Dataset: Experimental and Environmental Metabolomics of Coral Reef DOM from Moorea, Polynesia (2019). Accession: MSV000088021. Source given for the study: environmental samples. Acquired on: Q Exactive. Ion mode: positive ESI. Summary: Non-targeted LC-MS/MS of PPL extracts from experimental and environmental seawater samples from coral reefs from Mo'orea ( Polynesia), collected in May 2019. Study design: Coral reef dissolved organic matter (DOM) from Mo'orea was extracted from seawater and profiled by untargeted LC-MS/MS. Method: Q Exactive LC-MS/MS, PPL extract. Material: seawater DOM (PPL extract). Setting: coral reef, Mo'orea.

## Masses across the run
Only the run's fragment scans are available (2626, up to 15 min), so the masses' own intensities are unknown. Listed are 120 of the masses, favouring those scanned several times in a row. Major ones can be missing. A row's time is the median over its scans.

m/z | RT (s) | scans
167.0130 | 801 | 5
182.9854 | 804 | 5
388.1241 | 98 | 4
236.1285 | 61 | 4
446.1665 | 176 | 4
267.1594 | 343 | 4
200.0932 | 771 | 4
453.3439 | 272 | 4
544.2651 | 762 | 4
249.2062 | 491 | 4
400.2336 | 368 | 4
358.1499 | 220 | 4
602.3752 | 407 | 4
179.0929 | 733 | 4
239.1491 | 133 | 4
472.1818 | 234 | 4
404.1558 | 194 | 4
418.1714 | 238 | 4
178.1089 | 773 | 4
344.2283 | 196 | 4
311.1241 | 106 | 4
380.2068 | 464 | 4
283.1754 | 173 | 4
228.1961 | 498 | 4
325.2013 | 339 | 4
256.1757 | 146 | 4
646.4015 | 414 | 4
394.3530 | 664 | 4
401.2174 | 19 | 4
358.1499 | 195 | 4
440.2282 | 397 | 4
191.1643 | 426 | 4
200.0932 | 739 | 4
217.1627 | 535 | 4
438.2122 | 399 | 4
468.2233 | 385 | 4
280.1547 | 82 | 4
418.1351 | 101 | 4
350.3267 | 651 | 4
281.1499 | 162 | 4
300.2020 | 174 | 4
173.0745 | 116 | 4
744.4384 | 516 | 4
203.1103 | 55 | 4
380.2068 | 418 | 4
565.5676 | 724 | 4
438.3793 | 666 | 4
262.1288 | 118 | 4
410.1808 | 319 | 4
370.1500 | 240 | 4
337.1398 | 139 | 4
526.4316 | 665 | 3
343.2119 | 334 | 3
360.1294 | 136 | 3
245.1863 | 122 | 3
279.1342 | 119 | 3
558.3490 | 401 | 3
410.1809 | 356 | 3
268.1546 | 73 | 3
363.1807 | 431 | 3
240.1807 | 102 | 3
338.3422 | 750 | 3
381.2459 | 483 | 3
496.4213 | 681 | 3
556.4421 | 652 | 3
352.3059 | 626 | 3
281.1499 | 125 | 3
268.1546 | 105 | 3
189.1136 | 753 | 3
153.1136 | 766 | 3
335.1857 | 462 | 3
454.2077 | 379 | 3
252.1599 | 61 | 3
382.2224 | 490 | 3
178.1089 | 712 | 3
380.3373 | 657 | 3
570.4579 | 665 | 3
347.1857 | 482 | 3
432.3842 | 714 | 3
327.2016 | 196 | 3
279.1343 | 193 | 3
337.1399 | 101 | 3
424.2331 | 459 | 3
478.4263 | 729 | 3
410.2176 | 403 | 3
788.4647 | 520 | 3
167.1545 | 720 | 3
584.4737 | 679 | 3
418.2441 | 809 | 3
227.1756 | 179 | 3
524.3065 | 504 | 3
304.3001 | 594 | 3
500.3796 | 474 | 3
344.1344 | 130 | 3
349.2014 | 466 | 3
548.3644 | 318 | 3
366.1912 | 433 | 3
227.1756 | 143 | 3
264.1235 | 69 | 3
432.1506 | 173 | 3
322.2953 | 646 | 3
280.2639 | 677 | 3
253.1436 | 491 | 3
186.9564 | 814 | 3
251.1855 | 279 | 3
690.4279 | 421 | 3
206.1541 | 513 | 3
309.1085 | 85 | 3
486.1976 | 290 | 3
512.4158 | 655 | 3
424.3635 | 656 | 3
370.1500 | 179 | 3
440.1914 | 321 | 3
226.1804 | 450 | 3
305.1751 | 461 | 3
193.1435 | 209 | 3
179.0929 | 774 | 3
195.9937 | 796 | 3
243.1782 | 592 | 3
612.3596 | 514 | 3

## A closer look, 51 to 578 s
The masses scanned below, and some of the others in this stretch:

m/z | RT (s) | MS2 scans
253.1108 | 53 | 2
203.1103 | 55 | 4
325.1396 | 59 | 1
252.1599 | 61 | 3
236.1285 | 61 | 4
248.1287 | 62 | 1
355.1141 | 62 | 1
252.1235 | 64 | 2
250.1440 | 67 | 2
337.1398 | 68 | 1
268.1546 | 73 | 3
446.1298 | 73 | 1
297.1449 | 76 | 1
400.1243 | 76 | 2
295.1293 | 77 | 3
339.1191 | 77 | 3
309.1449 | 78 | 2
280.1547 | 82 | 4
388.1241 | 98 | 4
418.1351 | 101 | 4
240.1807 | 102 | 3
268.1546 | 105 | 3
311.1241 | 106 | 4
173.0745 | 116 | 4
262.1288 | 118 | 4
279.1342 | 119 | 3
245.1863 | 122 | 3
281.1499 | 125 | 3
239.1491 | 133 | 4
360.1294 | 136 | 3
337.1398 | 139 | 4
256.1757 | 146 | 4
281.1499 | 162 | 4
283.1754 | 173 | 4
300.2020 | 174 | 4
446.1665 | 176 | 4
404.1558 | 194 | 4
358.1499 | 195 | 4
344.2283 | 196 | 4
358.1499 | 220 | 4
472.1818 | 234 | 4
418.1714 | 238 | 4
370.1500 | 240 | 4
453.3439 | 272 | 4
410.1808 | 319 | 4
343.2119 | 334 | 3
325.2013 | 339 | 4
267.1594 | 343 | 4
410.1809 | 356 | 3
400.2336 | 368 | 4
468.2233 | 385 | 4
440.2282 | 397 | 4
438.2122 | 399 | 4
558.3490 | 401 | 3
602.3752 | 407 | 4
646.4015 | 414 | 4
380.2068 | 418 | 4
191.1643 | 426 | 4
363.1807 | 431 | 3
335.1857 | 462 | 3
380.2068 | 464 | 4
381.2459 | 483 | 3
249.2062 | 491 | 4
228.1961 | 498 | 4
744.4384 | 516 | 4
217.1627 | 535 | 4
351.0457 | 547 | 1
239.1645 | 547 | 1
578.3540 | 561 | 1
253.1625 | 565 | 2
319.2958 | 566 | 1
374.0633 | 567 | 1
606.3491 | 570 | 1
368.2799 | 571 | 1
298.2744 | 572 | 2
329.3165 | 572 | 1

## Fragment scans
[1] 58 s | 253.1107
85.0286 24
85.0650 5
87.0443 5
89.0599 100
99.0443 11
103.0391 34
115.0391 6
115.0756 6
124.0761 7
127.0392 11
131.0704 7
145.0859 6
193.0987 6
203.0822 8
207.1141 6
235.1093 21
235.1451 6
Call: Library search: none. Tentative formulas, best first: C10H21O5S+, score 0.12. Low-mass fragments fit 145.0859 C7H13O3+, 131.0704 C6H11O3+, 124.0761 C7H10NO+, 115.0756 C6H11O2+, 103.0391 C4H7O3+, 89.0599 C4H9O2+, 85.0650 C5H9O+. Possible markers: 89.0599 (polyethylene glycol unit).

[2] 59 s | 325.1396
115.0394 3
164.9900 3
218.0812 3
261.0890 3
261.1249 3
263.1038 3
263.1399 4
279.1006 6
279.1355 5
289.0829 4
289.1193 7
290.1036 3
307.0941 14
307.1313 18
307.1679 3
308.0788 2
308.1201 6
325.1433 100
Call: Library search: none. Formula: undetermined. Neutral losses: H2O + NH3 to 290.1036, 2 H2O to 289.1193. Low-mass fragments fit 115.0394 C5H7O3+.

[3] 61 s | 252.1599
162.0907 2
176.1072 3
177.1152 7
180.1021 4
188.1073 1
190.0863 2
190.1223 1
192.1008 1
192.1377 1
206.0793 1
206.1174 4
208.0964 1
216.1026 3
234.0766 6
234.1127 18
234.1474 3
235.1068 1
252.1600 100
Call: The ion is C14H22NO3+. This ion alone may not settle the call.

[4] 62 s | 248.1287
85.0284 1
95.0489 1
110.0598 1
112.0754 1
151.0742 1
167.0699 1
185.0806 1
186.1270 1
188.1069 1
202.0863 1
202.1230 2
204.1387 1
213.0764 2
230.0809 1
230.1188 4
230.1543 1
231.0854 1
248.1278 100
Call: Ion formula probably C14H18NO3+. This scan alone may not settle the call.
Peak formulas, by exact mass:
  85.0284 C4H5O2+ (loss of C10H13NO)
  95.0489 C6H7O+ (loss of C8H11NO2)
  110.0598 C6H8NO+ (loss of C8H10O2)
  112.0754 C6H10NO+ (loss of C8H8O2)
  167.0699 C9H11O3+ (loss of C5H7N)
  188.1069 C12H14NO+ (loss of C2H4O2)
  202.0863 C12H12NO2+ (loss of C2H6O)
  202.1230 C13H16NO+ (loss of CH2O2)
  204.1387 C13H18NO+ (loss of CO2)
  230.1188 C14H16NO2+ (loss of H2O)
  248.1278 C14H18NO3+ (precursor)

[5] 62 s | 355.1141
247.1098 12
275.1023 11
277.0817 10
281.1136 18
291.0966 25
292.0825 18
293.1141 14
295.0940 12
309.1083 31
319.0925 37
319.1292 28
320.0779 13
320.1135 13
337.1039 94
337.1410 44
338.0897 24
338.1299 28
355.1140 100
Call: Likely formula C15H18N2O8 ([M+H]+, ion C15H19N2O8+).
Peak formulas, by exact mass:
  275.1023 C14H15N2O4+ (loss of CH4O4)
  277.0817 C13H13N2O5+ (loss of C2H6O3)
  281.1136 C13H17N2O5+ (loss of C2H2O3)
  292.0825 C14H14NO6+ (loss of CH5NO2)
  293.1141 C14H17N2O5+ (loss of CH2O3)
  309.1083 C14H17N2O6+ (loss of CH2O2)
  319.0925 C15H15N2O6+ (loss of 2 H2O)
  320.0779 C15H14NO7+ (loss of H2O + NH3)
  337.1039 C15H17N2O7+ (loss of H2O)
  355.1140 C15H19N2O8+ (precursor)

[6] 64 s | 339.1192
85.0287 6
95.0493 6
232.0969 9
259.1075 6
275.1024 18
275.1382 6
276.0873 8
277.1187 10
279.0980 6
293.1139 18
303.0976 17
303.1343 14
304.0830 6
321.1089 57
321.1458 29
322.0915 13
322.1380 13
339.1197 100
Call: Likely formula C15H18N2O7 ([M+H]+, ion C15H19N2O7+).
Peak formulas, by exact mass:
  85.0287 C4H5O2+
  95.0493 C6H7O+
  232.0969 C13H14NO3+ (loss of C2H5NO4)
  259.1075 C14H15N2O3+ (loss of CH4O4)
  275.1024 C14H15N2O4+ (loss of CH2O2 + H2O)
  276.0873 C14H14NO5+ (loss of CH5NO2)
  277.1187 C14H17N2O4+ (loss of CH2O3)
  279.0980 C13H15N2O5+ (loss of C2H4O2)
  293.1139 C14H17N2O5+ (loss of CH2O2)
  303.0976 C15H15N2O5+ (loss of 2 H2O)
  304.0830 C15H14NO6+ (loss of H2O + NH3)
  321.1089 C15H17N2O6+ (loss of H2O)
  339.1197 C15H19N2O7+ (precursor)

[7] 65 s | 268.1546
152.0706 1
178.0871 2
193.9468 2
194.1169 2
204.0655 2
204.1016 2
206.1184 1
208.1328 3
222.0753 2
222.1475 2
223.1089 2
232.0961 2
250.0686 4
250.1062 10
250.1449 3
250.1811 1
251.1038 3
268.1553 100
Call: The ion is C14H22NO4+. This scan alone may not settle the call.

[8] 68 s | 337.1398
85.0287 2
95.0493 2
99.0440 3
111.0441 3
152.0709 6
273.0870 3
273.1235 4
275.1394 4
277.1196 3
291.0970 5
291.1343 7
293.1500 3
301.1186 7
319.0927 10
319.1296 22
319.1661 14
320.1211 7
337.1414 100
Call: Ion formula probably C16H21N2O6+. This scan alone may not settle the call.
Peak formulas, by exact mass:
  85.0287 C4H5O2+
  95.0493 C6H7O+
  99.0440 C5H7O2+
  111.0441 C6H7O2+
  152.0709 C8H10NO2+ (loss of C8H11NO4)
  273.0870 C14H13N2O4+
  273.1235 C15H17N2O3+ (loss of CH2O2 + H2O)
  275.1394 C15H19N2O3+ (loss of CH2O3)
  277.1196 C14H17N2O4+ (loss of C2H4O2)
  291.1343 C15H19N2O4+ (loss of CH2O2)
  293.1500 C15H21N2O4+ (loss of CO2)
  301.1186 C16H17N2O4+ (loss of 2 H2O)
  319.1296 C16H19N2O5+ (loss of H2O)
  337.1414 C16H21N2O6+ (precursor)

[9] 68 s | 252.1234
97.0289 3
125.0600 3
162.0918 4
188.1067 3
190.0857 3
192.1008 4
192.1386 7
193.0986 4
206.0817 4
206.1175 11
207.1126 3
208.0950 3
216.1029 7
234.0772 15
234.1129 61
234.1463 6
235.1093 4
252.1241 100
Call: Likely formula C13H17NO4 ([M+H]+, ion C13H18NO4+).
Peak formulas, by exact mass:
  97.0289 C5H5O2+ (loss of C8H13NO2)
  125.0600 C7H9O2+ (loss of C6H9NO2)
  162.0918 C10H12NO+ (loss of C3H6O3)
  188.1067 C12H14NO+ (loss of CH2O2 + H2O)
  190.0857 C11H12NO2+ (loss of C2H6O2)
  206.0817 C11H12NO3+ (loss of C2H6O)
  206.1175 C12H16NO2+ (loss of CH2O2)
  216.1029 C13H14NO2+ (loss of 2 H2O)
  234.1129 C13H16NO3+ (loss of H2O)
  252.1241 C13H18NO4+ (precursor)

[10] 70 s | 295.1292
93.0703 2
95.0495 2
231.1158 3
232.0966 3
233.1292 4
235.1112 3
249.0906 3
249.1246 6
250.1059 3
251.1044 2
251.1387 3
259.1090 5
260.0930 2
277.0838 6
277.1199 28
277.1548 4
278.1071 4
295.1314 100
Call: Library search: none. Formula: undetermined. Neutral losses: H2O to 277.1199, 2 H2O to 259.1090, CO2 to 251.1387, CH2O2 to 249.1246. Low-mass fragments fit 95.0495 C6H7O+, 93.0703 C7H9+.

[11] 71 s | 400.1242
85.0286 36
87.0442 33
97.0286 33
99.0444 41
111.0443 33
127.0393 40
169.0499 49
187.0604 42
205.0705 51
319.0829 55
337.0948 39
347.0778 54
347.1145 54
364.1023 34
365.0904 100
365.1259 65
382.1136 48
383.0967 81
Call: Ion formula probably C17H22NO10+.
Peak formulas, by exact mass:
  85.0286 C4H5O2+
  87.0442 C4H7O2+
  97.0286 C5H5O2+
  99.0444 C5H7O2+
  111.0443 C6H7O2+
  127.0393 C6H7O3+
  169.0499 C8H9O4+
  187.0604 C8H11O5+
  205.0705 C8H13O6+ (loss of C9H9NO4)
  364.1023 C17H18NO8+ (loss of 2 H2O)
  382.1136 C17H20NO9+ (loss of H2O)
  383.0967 C17H19O10+ (loss of NH3)

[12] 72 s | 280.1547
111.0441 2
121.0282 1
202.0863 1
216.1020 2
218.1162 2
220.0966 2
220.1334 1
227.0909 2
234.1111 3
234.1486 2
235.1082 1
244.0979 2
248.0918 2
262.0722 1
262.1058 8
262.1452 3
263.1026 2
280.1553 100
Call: Ion formula probably C15H22NO4+.

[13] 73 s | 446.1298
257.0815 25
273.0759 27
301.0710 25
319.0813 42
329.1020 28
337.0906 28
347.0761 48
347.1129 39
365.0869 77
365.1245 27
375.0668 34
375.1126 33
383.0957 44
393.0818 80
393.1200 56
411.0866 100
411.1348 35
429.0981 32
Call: Ion formula probably C18H24NO12+.
Peak formulas, by exact mass:
  257.0815 C15H13O4+
  273.0759 C15H13O5+
  301.0710 C16H13O6+
  319.0813 C16H15O7+
  347.0761 C17H15O8+
  365.0869 C17H17O9+
  393.0818 C18H17O10+ (loss of 2 H2O + NH3)

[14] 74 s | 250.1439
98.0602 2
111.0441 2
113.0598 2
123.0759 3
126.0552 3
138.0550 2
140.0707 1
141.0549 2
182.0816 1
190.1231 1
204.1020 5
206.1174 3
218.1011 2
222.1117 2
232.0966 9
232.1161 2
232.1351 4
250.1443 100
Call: Ion formula probably C14H20NO3+.
Peak formulas, by exact mass:
  98.0602 C5H8NO+ (loss of C9H12O2)
  111.0441 C6H7O2+ (loss of C8H13NO)
  113.0598 C6H9O2+ (loss of C8H11NO)
  126.0552 C6H8NO2+ (loss of C8H12O)
  138.0550 C7H8NO2+ (loss of C7H12O)
  140.0707 C7H10NO2+ (loss of C7H10O)
  141.0549 C7H9O3+ (loss of C7H11N)
  182.0816 C9H12NO3+ (loss of C5H8)
  190.1231 C12H16NO+ (loss of C2H4O2)
  204.1020 C12H14NO2+ (loss of C2H6O)
  206.1174 C12H16NO2+ (loss of C2H4O)
  250.1443 C14H20NO3+ (precursor)

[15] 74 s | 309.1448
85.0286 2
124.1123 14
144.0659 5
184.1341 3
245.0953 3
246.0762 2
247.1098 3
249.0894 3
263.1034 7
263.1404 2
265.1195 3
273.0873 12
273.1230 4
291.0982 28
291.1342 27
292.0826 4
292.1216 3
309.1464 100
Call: The ion is C15H21N2O5+. This scan alone may not settle the call.
Peak formulas, by exact mass:
  85.0286 C4H5O2+
  124.1123 C8H14N+ (loss of C7H7NO5)
  144.0659 C6H10NO3+ (loss of C9H11NO2)
  184.1341 C10H18NO2+ (loss of C5H3NO3)
  246.0762 C13H12NO4+
  263.1034 C13H15N2O4+ (loss of C2H6O)
  265.1195 C13H17N2O4+ (loss of C2H4O)
  273.1230 C15H17N2O3+ (loss of 2 H2O)
  291.1342 C15H19N2O4+ (loss of H2O)
  309.1464 C15H21N2O5+ (precursor)

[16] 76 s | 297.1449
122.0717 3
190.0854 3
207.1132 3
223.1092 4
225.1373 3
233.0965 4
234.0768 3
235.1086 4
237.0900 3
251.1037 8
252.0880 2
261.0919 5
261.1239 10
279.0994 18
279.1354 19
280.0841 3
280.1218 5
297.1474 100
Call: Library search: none. Formula: undetermined. Neutral losses: H2O to 279.1354, 2 H2O to 261.1239, C2H7N to 252.0880, C2H6O to 251.1037. Low-mass fragments fit 122.0717 C6H8N3+.

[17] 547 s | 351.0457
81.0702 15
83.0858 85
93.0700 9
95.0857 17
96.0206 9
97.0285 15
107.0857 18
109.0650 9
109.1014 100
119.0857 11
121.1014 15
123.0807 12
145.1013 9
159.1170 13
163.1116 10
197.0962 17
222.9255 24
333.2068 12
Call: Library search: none. Tentative formulas, best first: C14H16BrN4O2+, score 0.59. If right, neutral C14H15BrN4O2, [M+H]+. If C14H16BrN4O2+: fragments: 163.1116 C11H15O+, 159.1170 C12H15+, 145.1013 C11H13+, 123.0807 C8H11O+, 121.1014 C9H13+, 119.0857 C9H11+, 109.1014 C8H13+, 109.0650 C7H9O+, 107.0857 C8H11+, 97.0285 C5H5O2+, 95.0857 C7H11+, 93.0700 C7H9+, 83.0858 C6H11+, 81.0702 C6H9+.

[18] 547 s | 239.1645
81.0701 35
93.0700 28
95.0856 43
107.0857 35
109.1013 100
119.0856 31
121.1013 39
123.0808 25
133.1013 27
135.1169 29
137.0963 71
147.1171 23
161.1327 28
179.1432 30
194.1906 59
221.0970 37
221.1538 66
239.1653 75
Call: Likely formula C14H22O3 ([M+H]+, ion C14H23O3+).
Peak formulas, by exact mass:
  81.0701 C6H9+ (loss of C8H14O3)
  93.0700 C7H9+ (loss of C7H14O3)
  95.0856 C7H11+ (loss of C7H12O3)
  107.0857 C8H11+ (loss of C6H12O3)
  109.1013 C8H13+ (loss of C6H10O3)
  119.0856 C9H11+ (loss of C5H12O3)
  121.1013 C9H13+ (loss of C5H10O3)
  123.0808 C8H11O+ (loss of C6H12O2)
  133.1013 C10H13+ (loss of C4H10O3)
  135.1169 C10H15+ (loss of C4H8O3)
  137.0963 C9H13O+ (loss of C5H10O2)
  147.1171 C11H15+ (loss of C3H8O3)
  161.1327 C12H17+ (loss of C2H6O3)
  179.1432 C12H19O+ (loss of C2H4O2)
  221.1538 C14H21O2+ (loss of H2O)
  239.1653 C14H23O3+ (precursor)

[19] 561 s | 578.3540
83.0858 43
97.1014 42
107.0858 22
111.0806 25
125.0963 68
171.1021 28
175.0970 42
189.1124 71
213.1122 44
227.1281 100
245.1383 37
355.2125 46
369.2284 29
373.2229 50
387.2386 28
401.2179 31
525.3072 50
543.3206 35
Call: Ion formula probably C28H52NO11+.
Peak formulas, by exact mass:
  83.0858 C6H11+
  97.1014 C7H13+
  107.0858 C8H11+
  111.0806 C7H11O+
  125.0963 C8H13O+
  171.1021 C9H15O3+
  175.0970 C8H15O4+
  189.1124 C9H17O4+
  213.1122 C11H17O4+
  227.1281 C12H19O4+
  245.1383 C12H21O5+
  355.2125 C19H31O6+
  369.2284 C20H33O6+
  373.2229 C19H33O7+
  387.2386 C20H35O7+ (loss of C8H17NO4)
  401.2179 C20H33O8+ (loss of C8H19NO3)
  525.3072 C28H45O9+ (loss of 2 H2O + NH3)

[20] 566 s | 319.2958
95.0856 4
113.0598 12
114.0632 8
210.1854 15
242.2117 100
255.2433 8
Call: Ion formula probably C17H39N2O3+. This ion alone may not settle the call.
Peak formulas, by exact mass:
  95.0856 C7H11+
  113.0598 C6H9O2+
  242.2117 C14H28NO2+
  255.2433 C15H31N2O+

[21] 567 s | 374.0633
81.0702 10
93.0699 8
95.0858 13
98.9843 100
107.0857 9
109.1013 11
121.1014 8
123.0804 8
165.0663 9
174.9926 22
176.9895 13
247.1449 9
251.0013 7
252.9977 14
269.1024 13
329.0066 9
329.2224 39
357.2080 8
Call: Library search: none. Formula: undetermined. Low-mass fragments fit 123.0804 C8H11O+, 121.1014 C9H13+, 109.1013 C8H13+, 107.0857 C8H11+, 95.0858 C7H11+, 93.0699 C7H9+, 81.0702 C6H9+.

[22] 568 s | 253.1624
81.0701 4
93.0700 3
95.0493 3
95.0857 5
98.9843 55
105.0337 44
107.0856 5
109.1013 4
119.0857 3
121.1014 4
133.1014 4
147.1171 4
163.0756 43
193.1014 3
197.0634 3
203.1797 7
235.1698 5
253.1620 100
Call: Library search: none. Formula: undetermined. Low-mass fragments fit 147.1171 C11H15+, 133.1014 C10H13+, 121.1014 C9H13+, 119.0857 C9H11+, 109.1013 C8H13+, 107.0856 C8H11+, 95.0857 C7H11+, 93.0700 C7H9+, 81.0701 C6H9+.

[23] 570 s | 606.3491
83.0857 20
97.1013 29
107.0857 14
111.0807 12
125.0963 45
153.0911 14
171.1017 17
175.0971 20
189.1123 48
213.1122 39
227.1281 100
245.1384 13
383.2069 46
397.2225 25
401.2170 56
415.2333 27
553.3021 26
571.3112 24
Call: Ion formula probably C29H52NO12+.
Peak formulas, by exact mass:
  83.0857 C6H11+
  97.1013 C7H13+
  107.0857 C8H11+
  111.0807 C7H11O+
  125.0963 C8H13O+
  153.0911 C9H13O2+
  171.1017 C9H15O3+
  175.0971 C8H15O4+
  189.1123 C9H17O4+
  213.1122 C11H17O4+
  227.1281 C12H19O4+
  245.1384 C12H21O5+
  383.2069 C20H31O7+
  397.2225 C21H33O7+
  401.2170 C20H33O8+
  415.2333 C21H35O8+ (loss of C8H17NO4)
  553.3021 C29H45O10+ (loss of 2 H2O + NH3)
  571.3112 C29H47O11+ (loss of H2O + NH3)

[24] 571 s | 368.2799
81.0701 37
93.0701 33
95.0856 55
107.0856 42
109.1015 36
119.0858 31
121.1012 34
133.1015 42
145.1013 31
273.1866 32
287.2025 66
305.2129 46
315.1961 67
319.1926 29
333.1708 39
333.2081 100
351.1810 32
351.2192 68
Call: Likely formula C21H34O4 ([M+NH4]+, ion C21H38NO4+).
Peak formulas, by exact mass:
  81.0701 C6H9+
  93.0701 C7H9+
  95.0856 C7H11+
  107.0856 C8H11+
  109.1015 C8H13+
  119.0858 C9H11+
  121.1012 C9H13+
  133.1015 C10H13+
  145.1013 C11H13+

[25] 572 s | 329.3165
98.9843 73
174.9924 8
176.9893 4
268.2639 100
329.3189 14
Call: [M+H]+ of C19H40N2O2; a weak lead is N,N-dimethyl-3-(tetradecanoylamino)propan-1-amine oxide, CCCCCCCCCCCCCC(=O)NCCC[N+](C)(C)[O-] or something close to it. Likely class: Fatty Acyls.
Peak formulas, by exact mass:
  268.2639 C17H34NO+ (loss of C2H7NO)
  329.3189 C19H41N2O2+ (precursor)

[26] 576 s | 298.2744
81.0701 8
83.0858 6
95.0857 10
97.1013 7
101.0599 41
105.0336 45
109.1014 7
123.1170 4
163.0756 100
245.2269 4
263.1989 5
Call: The ion is C18H36NO2+.

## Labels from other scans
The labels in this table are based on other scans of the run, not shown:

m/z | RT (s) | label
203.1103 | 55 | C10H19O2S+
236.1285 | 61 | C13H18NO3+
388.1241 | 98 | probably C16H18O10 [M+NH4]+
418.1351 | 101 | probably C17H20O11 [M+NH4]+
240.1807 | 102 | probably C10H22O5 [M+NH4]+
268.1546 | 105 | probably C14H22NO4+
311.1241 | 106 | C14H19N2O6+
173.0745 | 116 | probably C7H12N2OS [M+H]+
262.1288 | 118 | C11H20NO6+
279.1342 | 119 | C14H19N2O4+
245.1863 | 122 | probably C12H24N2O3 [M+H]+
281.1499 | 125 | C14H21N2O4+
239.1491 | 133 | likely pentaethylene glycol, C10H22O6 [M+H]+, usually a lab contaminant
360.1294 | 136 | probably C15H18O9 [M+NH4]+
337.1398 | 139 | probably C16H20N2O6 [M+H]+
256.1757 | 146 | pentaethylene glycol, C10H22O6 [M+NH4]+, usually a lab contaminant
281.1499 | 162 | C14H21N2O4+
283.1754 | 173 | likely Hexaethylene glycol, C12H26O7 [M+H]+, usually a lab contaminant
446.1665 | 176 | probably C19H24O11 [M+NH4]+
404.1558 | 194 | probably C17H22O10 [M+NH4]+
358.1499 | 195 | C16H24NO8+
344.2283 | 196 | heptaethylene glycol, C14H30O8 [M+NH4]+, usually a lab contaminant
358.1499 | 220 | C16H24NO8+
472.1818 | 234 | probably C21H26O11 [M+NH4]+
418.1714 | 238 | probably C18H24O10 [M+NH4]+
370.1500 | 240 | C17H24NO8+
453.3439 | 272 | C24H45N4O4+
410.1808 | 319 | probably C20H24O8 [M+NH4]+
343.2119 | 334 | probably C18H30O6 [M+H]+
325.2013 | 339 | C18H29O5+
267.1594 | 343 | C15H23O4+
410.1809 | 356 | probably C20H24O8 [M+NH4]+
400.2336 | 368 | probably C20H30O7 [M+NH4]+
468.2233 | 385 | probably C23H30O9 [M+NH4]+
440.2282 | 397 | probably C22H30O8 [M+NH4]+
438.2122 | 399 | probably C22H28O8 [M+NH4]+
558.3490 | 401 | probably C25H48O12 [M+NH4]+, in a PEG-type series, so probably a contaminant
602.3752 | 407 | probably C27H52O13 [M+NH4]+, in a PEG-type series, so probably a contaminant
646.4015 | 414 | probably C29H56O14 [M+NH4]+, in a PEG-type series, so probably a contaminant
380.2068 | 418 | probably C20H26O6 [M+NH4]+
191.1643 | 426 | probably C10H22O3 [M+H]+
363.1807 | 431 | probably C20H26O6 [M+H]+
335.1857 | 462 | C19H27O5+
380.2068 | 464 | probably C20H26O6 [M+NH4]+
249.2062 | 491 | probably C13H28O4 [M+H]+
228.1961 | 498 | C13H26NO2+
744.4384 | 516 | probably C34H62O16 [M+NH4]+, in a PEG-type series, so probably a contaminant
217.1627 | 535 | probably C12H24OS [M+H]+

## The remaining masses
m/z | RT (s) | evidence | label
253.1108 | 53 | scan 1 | unassigned
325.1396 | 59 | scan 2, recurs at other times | unassigned (perhaps background, or a peak's tail)
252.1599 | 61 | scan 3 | probably C14H22NO3+
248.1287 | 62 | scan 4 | tentatively C14H18NO3+
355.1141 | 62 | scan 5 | probably C15H18N2O8 [M+H]+
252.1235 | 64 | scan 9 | probably C13H17NO4 [M+H]+
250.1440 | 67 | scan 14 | tentatively C14H20NO3+
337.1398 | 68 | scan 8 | tentatively C16H21N2O6+
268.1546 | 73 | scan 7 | probably C14H22NO4+
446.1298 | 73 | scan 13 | tentatively C18H24NO12+
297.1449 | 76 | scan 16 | unassigned
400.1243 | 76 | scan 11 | tentatively C17H22NO10+
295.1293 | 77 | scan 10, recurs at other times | unassigned (perhaps background, or a peak's tail)
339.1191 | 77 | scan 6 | probably C15H18N2O7 [M+H]+
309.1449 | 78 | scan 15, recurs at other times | probably C15H21N2O5+ (perhaps background, or a peak's tail)
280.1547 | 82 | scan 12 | tentatively C15H22NO4+
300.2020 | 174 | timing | probably [M+NH4]+ of the molecule that gives 283.1754 (likely Hexaethylene glycol), usually a lab contaminant
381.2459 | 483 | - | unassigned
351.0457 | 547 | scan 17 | unassigned
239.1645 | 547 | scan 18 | probably C14H22O3 [M+H]+
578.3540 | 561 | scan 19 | tentatively C28H52NO11+
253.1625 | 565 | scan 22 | unassigned
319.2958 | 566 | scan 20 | tentatively C17H39N2O3+
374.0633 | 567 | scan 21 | unassigned
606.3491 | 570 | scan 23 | tentatively C29H52NO12+
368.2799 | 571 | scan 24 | probably C21H34O4 [M+NH4]+
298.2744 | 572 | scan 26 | probably C18H36NO2+
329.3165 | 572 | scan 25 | tentatively N,N-dimethyl-3-(tetradecanoylamino)propan-1-amine oxide or an isomer, C19H40N2O2 [M+H]+, usually a lab contaminant

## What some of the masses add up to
- At 173 s, 2 masses probably come from one molecule, likely Hexaethylene glycol (C12H26O7), usually a lab contaminant: 283.1754 [M+H]+ and 300.2020 [M+NH4]+.